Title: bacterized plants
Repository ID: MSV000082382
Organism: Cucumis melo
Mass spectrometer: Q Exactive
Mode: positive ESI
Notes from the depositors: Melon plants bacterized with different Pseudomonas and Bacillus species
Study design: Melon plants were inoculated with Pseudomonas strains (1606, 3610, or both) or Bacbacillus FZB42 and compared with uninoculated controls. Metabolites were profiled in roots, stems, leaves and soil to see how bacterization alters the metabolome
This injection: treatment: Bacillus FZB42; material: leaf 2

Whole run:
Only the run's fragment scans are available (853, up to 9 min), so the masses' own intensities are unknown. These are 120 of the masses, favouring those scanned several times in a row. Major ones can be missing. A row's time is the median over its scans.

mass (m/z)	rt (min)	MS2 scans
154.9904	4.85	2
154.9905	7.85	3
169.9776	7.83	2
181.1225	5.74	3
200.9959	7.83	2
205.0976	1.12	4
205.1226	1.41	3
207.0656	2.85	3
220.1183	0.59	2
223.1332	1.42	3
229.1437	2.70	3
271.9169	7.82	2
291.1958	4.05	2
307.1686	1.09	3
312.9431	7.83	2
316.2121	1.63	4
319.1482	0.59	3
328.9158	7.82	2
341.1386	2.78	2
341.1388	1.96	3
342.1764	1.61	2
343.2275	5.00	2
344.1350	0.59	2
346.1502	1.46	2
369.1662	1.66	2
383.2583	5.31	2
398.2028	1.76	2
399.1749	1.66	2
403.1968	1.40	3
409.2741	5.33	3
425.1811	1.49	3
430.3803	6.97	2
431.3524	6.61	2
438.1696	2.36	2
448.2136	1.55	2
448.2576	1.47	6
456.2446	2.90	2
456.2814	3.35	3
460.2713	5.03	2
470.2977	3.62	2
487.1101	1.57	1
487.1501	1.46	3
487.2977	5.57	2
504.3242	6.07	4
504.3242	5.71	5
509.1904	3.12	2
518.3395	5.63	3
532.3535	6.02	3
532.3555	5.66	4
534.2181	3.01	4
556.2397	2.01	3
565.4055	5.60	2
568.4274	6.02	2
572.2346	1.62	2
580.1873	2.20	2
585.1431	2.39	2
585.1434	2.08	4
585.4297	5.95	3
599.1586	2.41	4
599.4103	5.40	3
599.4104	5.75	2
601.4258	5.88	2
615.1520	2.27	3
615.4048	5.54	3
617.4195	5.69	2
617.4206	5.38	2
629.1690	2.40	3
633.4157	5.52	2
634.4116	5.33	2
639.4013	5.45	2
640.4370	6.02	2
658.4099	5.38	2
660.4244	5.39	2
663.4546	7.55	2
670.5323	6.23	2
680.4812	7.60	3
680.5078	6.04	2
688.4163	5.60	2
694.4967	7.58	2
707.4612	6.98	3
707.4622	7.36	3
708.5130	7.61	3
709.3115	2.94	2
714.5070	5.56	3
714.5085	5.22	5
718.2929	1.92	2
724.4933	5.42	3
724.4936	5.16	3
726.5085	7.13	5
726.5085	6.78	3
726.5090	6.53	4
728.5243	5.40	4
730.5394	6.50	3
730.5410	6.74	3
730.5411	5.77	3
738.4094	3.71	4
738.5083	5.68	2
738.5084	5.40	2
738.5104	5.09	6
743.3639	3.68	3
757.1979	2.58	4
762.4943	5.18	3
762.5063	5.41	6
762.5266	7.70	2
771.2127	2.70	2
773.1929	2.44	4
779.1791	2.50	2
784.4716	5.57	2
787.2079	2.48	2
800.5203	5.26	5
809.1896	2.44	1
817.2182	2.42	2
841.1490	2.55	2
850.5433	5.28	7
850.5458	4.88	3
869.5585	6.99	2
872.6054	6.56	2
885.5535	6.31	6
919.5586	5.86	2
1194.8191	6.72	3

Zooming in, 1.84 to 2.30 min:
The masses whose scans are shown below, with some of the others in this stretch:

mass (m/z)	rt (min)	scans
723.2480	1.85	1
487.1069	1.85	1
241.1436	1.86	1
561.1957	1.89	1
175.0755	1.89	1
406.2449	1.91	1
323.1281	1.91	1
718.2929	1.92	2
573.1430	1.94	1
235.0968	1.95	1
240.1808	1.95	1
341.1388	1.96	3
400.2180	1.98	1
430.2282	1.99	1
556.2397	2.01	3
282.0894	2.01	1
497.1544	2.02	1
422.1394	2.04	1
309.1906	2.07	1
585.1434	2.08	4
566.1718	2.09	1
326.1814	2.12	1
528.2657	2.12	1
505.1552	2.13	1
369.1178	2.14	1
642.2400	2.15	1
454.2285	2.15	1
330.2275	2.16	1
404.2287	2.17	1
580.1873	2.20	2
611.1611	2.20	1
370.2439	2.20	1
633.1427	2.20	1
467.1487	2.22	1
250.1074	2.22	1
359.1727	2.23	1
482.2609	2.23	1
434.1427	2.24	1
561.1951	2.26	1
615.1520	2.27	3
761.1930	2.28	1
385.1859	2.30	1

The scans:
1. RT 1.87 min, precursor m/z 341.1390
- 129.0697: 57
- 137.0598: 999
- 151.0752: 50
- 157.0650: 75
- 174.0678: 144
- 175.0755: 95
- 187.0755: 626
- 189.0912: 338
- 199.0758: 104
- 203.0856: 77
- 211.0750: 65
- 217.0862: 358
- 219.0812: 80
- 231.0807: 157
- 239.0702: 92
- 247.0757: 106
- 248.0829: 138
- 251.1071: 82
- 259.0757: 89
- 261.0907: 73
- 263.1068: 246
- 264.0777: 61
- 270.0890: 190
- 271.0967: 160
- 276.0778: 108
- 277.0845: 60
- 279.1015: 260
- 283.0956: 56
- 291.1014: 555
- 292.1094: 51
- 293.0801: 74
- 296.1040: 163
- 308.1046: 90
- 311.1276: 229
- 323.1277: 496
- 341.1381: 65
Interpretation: The ion is C20H21O5+. (p = 1.00).
Fragment ions: 129.0697 = C10H9+ | 137.0598 = C8H9O2+ | 151.0752 = C9H11O2+ (loss of C11H10O3) | 157.0650 = C11H9O+ (loss of C9H12O4) | 174.0678 = C11H10O2+• | 175.0755 = C11H11O2+ (loss of C9H10O3) | 187.0755 = C12H11O2+ (loss of C8H10O3) | 189.0912 = C12H13O2+ (loss of C8H8O3) | 199.0758 = C13H11O2+ (loss of C7H10O3) | 203.0856 = C16H11+ (loss of C4H10O5) | 211.0750 = C14H11O2+ (loss of C6H10O3) | 217.0862 = C13H13O3+ (loss of C7H8O2) | 219.0812 = C16H11O+ (loss of C4H10O4) | 231.0807 = C17H11O+ | 239.0702 = C15H11O3+ (loss of C5H10O2) | 247.0757 = C17H11O2+ | 248.0829 = C17H12O2+• | 251.1071 = C17H15O2+ (loss of C3H6O3) | 259.0757 = C18H11O2+ | 261.0907 = C18H13O2+ | 263.1068 = C18H15O2+ (loss of C2H6O3) | 270.0890 = C16H14O4+• | 271.0967 = C16H15O4+ (loss of C4H6O) | 276.0778 = C18H12O3+• | 279.1015 = C18H15O3+ (loss of C2H6O2) | 283.0956 = C17H15O4+ (loss of C3H6O) | 291.1014 = C19H15O3+ | 293.0801 = C18H13O4+ | 296.1040 = C18H16O4+• | 311.1276 = C19H19O4+ (loss of CH2O) | 323.1277 = C20H19O4+ (loss of H2O) | 341.1381 = precursor

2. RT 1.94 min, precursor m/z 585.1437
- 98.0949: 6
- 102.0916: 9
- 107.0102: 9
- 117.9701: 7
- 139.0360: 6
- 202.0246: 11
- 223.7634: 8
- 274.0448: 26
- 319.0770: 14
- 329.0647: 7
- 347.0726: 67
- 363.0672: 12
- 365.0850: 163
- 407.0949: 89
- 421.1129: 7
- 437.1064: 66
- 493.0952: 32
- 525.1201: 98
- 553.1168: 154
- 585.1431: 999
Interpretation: Best ion formula, uncertain: C23H30NaO16+. (p = 0.58).
Fragment ions: 107.0102 = C4H4NaO2+ | 274.0448 = C12H11NaO6+• | 329.0647 = C15H14NaO7+ | 347.0726 = C15H16NaO8+ | 365.0850 = C15H18NaO9+ | 407.0949 = C17H20NaO10+ (loss of C6H10O6) | 421.1129 = C20H21O10+ | 493.0952 = C20H22NaO13+ (loss of C3H8O3) | 525.1201 = C21H26NaO14+ (loss of C2H4O2) | 553.1168 = C22H26NaO15+ (loss of CH4O) | 585.1431 = precursor

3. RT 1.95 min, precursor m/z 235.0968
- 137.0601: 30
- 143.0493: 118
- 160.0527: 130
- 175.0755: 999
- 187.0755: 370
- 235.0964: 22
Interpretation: The ion is C13H15O4+. (p = 1.00).
Chance of each structure for C13H16O5 [M+H-H2O]+: COc1cc(C2OCC3C(O)OCC23)ccc1O (in silico), p=0.11 | other, p=0.89
Fragment ions: 143.0493 = C10H7O+ (loss of C3H8O3) | 160.0527 = C10H8O2+• | 175.0755 = C11H11O2+ (loss of C2H4O2) | 187.0755 = C12H11O2+ (loss of CH4O2) | 235.0964 = precursor

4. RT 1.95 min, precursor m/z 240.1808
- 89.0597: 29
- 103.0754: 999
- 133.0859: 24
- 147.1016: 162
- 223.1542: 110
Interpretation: Best structure, with high confidence: Tetraglyme, COCCOCCOCCOCCOC (C10H22O5, [M+NH4]+). (p = 0.97). Likely class: Organooxygen compounds.
Chance of each structure for C10H22O5 [M+NH4]+: Tetraglyme, COCCOCCOCCOCCOC, p=0.97 | other, p=0.03
Fragment ions: 103.0754 = C5H11O2+ (piece *CCOCCOC) | 147.1016 = C7H15O3+ (piece *CCOCCOCCOC) | 223.1542 = C10H23O5+ (loss of NH3)

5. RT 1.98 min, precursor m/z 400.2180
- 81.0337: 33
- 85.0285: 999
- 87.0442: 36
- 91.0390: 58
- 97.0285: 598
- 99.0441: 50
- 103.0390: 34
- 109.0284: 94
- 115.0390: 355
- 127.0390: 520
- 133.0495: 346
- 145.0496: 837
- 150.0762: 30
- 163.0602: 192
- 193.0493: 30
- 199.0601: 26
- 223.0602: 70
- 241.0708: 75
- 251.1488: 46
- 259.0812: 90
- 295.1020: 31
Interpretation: Ion C16H34NO10+, likely [M+NH4]+ of C16H30O10; structure open. (p = 0.97). Likely class: Fatty Acyls.
Chance of each structure for C16H30O10 [M+NH4]+: CC(C)CCOC1OC(COC2OCC(O)C(O)C2O)C(O)C(O)C1O, p=0.10 | CCCCCOC1OC(COC2OCC(O)C(O)C2O)C(O)C(O)C1O (in silico), p=0.08 | other, p=0.82
Fragment ions: 85.0285 = C4H5O2+ | 91.0390 = C3H7O3+ | 97.0285 = C5H5O2+ | 99.0441 = C5H7O2+ | 109.0284 = C6H5O2+ | 115.0390 = C5H7O3+ | 127.0390 = C6H7O3+ | 133.0495 = C5H9O4+ | 145.0496 = C6H9O4+ | 163.0602 = C6H11O5+ | 251.1488 = C11H23O6+ (loss of C5H11NO4)

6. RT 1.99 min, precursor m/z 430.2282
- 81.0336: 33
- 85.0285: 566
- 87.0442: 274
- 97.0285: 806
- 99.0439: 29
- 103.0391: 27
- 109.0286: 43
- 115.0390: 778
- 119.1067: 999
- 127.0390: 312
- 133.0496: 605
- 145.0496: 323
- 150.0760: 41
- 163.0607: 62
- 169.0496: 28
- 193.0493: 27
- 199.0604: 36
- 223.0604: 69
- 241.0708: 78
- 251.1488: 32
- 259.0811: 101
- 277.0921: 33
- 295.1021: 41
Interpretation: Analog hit: 3-Hexenylvicianoside | CCC=CCCOC1OC(COC2OCC(O)C(O)C2O)C(O)C(O)C1O | [M+NH4]+ | delta +18.0106 | +H2O. That gives C17H36NO11+. The formula is firmer than the structure.
Fragment ions: 85.0285 = C4H5O2+ | 87.0442 = C4H7O2+ | 97.0285 = C5H5O2+ | 99.0439 = C5H7O2+ | 103.0391 = C4H7O3+ | 109.0286 = C6H5O2+ | 115.0390 = C5H7O3+ | 119.1067 = C6H15O2+ | 127.0390 = C6H7O3+ | 133.0496 = C5H9O4+ | 145.0496 = C6H9O4+ | 150.0760 = C5H12NO4+ | 163.0607 = C6H11O5+ | 193.0493 = C10H9O4+ | 199.0604 = C9H11O5+ | 223.0604 = C11H11O5+ | 251.1488 = C11H23O6+ (loss of C6H13NO5)

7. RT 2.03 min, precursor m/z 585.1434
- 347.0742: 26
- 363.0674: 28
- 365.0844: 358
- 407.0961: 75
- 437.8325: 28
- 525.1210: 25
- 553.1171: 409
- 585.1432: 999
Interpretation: Best ion formula, uncertain: C23H30NaO16+. (p = 0.66).
Fragment ions: 347.0742 = C15H16NaO8+ | 365.0844 = C15H18NaO9+ | 525.1210 = C21H26NaO14+ (loss of C2H4O2) | 553.1171 = C22H26NaO15+ (loss of CH4O) | 585.1432 = precursor

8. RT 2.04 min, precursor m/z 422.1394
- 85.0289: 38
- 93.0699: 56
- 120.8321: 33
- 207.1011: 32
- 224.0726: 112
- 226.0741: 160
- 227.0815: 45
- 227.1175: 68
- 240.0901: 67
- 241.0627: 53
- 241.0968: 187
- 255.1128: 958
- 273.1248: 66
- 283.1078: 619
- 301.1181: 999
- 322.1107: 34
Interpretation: The ion is C19H24N3O6S+. (p = 0.96). Likely class: Carboxylic acids and derivatives.
Fragment ions: 93.0699 = C7H9+ | 226.0741 = C7H16NO5S+ (loss of C12H8N2O) | 227.0815 = C13H11N2O2+ (loss of C6H13NO4S) | 227.1175 = C14H15N2O+ (loss of C5H9NO5S) | 240.0901 = C8H18NO5S+ (loss of C11H6N2O) | 241.0968 = C14H13N2O2+ (loss of C5H11NO4S) | 255.1128 = C15H15N2O2+ (loss of C4H9NO4S) | 283.1078 = C16H15N2O3+ (loss of C3H9NO3S) | 301.1181 = C16H17N2O4+ (loss of C3H7NO2S)

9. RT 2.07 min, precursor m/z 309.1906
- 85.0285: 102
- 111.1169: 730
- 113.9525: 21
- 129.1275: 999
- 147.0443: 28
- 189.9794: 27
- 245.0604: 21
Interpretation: Ion C14H29O7+, likely [M+H]+ of C14H28O7; structure open. (p = 0.97). Likely class: Fatty Acyls.
Fragment ions: 85.0285 = C4H5O2+ | 111.1169 = C8H15+ (loss of C6H14O7) | 129.1275 = C8H17O+ (loss of C6H12O6)

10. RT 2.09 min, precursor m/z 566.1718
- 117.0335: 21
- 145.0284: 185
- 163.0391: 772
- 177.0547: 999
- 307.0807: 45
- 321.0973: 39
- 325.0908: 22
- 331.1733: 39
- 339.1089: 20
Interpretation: Precursor ion composition C22H32NO16+; no structure assigned.
Fragment ions: 145.0284 = C9H5O2+ | 163.0391 = C9H7O3+ | 177.0547 = C10H9O3+ | 307.0807 = C15H15O7+

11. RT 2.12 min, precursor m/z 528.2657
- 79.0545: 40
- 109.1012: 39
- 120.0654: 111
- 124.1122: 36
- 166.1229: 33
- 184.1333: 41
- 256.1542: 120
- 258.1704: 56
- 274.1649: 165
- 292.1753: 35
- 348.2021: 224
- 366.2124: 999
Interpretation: Best ion formula, uncertain: C22H42NO13+. (p = 0.86).
Fragment ions: 120.0654 = C4H10NO3+ | 184.1333 = C10H18NO2+ | 256.1542 = C13H22NO4+ | 258.1704 = C13H24NO4+ | 274.1649 = C13H24NO5+ | 348.2021 = C16H30NO7+ (loss of C6H12O6) | 366.2124 = C16H32NO8+ (loss of C6H10O5)

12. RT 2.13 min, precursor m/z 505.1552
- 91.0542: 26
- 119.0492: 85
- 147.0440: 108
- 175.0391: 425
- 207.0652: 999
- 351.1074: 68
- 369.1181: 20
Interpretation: The ion is C21H29O14+. (p = 1.00). Likely class: Fatty Acyls.
Fragment ions: 119.0492 = C8H7O+ | 147.0440 = C9H7O2+ | 175.0391 = C10H7O3+ | 207.0652 = C11H11O4+ | 351.1074 = C17H19O8+ (loss of C4H10O6)

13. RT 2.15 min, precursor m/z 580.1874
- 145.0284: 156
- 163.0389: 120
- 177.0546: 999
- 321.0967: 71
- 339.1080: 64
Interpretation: Best ion formula, uncertain: C23H34NO16+. This scan alone may not settle the call. (p = 0.75).
Fragment ions: 145.0284 = C9H5O2+ | 163.0389 = C9H7O3+ | 177.0546 = C10H9O3+ | 321.0967 = C16H17O7+ | 339.1080 = C16H19O8+

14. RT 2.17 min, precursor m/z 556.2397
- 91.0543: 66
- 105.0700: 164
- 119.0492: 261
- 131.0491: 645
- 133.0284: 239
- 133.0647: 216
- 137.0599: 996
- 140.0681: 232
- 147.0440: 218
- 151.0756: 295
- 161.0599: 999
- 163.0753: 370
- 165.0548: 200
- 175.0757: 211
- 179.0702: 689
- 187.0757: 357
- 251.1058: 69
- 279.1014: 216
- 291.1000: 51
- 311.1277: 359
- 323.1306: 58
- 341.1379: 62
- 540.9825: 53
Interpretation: [M+NH4]+ of C26H34O12; a weak lead is COc1cc(C(OC2OC(CO)C(O)C(O)C2O)C(CO)Oc2ccc(C=CCO)cc2OC)ccc1O or something close to it. (p = 0.53).
Fragment ions: 91.0543 = C7H7+ | 105.0700 = C8H9+ | 119.0492 = C8H7O+ | 131.0491 = C9H7O+ | 133.0284 = C8H5O2+ | 133.0647 = C9H9O+ | 137.0599 = C8H9O2+ | 147.0440 = C9H7O2+ | 151.0756 = C9H11O2+ | 161.0599 = C10H9O2+ | 163.0753 = C10H11O2+ | 165.0548 = C9H9O3+ | 175.0757 = C11H11O2+ | 179.0702 = C10H11O3+ | 187.0757 = C12H11O2+ | 279.1014 = C18H15O3+

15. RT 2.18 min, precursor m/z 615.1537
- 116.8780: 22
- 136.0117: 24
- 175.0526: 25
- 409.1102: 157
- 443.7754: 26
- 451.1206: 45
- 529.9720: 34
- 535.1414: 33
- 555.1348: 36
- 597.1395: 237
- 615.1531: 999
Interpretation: Best formula C29H25F3N4O6S as [M+H]+; not identified further.
Fragment ions: 136.0117 = C3HF3N3+ | 175.0526 = C3H9F2N2O4+ | 597.1395 = C29H24F3N4O5S+ (loss of H2O) | 615.1531 = precursor

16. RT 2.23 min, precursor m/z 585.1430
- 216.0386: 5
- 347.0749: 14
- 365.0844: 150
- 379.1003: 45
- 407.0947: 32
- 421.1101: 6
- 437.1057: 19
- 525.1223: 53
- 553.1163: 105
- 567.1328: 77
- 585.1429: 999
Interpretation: Ion C23H30NaO16+, likely [M+Na]+ of C23H30O16; structure open. This scan alone may not settle the call. (p = 0.77).
Fragment ions: 347.0749 = C15H16NaO8+ | 365.0844 = C15H18NaO9+ | 379.1003 = C16H20NaO9+ | 407.0947 = C17H20NaO10+ (loss of C6H10O6) | 437.1057 = C18H22NaO11+ (loss of C5H8O5) | 525.1223 = C21H26NaO14+ (loss of C2H4O2) | 553.1163 = C22H26NaO15+ (loss of CH4O) | 567.1328 = C23H28NaO15+ (loss of H2O) | 585.1429 = precursor

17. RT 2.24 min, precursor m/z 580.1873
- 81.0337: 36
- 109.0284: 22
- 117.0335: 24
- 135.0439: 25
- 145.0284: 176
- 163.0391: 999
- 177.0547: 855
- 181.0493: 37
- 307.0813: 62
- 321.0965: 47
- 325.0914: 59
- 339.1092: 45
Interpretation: Ion C23H34NO16+, likely [M+NH4]+ of C23H30O16; structure open. This ion alone may not settle the call. (p = 0.74).
Fragment ions: 145.0284 = C9H5O2+ | 163.0391 = C9H7O3+ | 177.0547 = C10H9O3+ | 307.0813 = C15H15O7+ | 321.0965 = C16H17O7+ | 325.0914 = C15H17O8+

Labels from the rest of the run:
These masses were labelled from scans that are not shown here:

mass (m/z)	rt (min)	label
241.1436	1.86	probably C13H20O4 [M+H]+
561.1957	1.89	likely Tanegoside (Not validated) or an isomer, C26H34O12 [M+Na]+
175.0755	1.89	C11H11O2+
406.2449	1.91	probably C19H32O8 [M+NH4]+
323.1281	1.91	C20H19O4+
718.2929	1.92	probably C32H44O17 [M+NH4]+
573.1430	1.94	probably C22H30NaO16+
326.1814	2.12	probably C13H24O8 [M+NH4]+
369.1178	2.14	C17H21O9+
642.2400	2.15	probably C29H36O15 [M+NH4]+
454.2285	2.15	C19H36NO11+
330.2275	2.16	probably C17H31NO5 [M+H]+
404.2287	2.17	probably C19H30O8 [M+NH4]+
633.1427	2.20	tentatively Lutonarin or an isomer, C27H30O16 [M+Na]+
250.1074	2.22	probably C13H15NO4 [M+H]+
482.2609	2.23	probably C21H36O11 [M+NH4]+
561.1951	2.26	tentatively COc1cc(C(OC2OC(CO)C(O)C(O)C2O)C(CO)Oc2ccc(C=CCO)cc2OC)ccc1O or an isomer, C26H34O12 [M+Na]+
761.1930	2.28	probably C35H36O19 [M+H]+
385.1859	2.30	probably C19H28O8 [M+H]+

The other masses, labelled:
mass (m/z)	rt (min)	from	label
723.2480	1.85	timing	probably [M+Na]+ of the molecule that gives 718.2929 (C32H44O17)
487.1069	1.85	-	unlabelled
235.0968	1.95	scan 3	C13H15O4+
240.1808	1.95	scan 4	Tetraglyme, C10H22O5 [M+NH4]+, usually a lab contaminant
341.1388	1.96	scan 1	C20H21O5+
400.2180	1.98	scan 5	probably C16H30O10 [M+NH4]+
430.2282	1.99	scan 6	C17H36NO11+
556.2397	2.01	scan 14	tentatively COc1cc(C(OC2OC(CO)C(O)C(O)C2O)C(CO)Oc2ccc(C=CCO)cc2OC)ccc1O or an isomer, C26H34O12 [M+NH4]+
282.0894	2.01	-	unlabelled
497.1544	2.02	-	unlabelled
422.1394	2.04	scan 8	C19H24N3O6S+
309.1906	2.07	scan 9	probably C14H28O7 [M+H]+
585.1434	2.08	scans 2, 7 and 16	probably C23H30O16 [M+Na]+
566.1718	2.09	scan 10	C22H32NO16+
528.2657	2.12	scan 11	tentatively C22H42NO13+
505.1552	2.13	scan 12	C21H29O14+
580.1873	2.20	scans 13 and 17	probably C23H30O16 [M+NH4]+
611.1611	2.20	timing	probably [M+H]+ of the molecule that gives 633.1427 (tentatively Lutonarin or an isomer)
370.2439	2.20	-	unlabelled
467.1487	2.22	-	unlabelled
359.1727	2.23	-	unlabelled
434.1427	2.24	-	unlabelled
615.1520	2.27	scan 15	probably C29H25F3N4O6S [M+H]+

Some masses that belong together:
- At 1.92 min, 2 masses probably come from one molecule, C32H44O17: 718.2929 [M+NH4]+ and 723.2480 [M+Na]+.
- At 2.20 min, 2 masses probably come from one molecule, tentatively Lutonarin or an isomer (C27H30O16): 633.1427 [M+Na]+ and 611.1611 [M+H]+.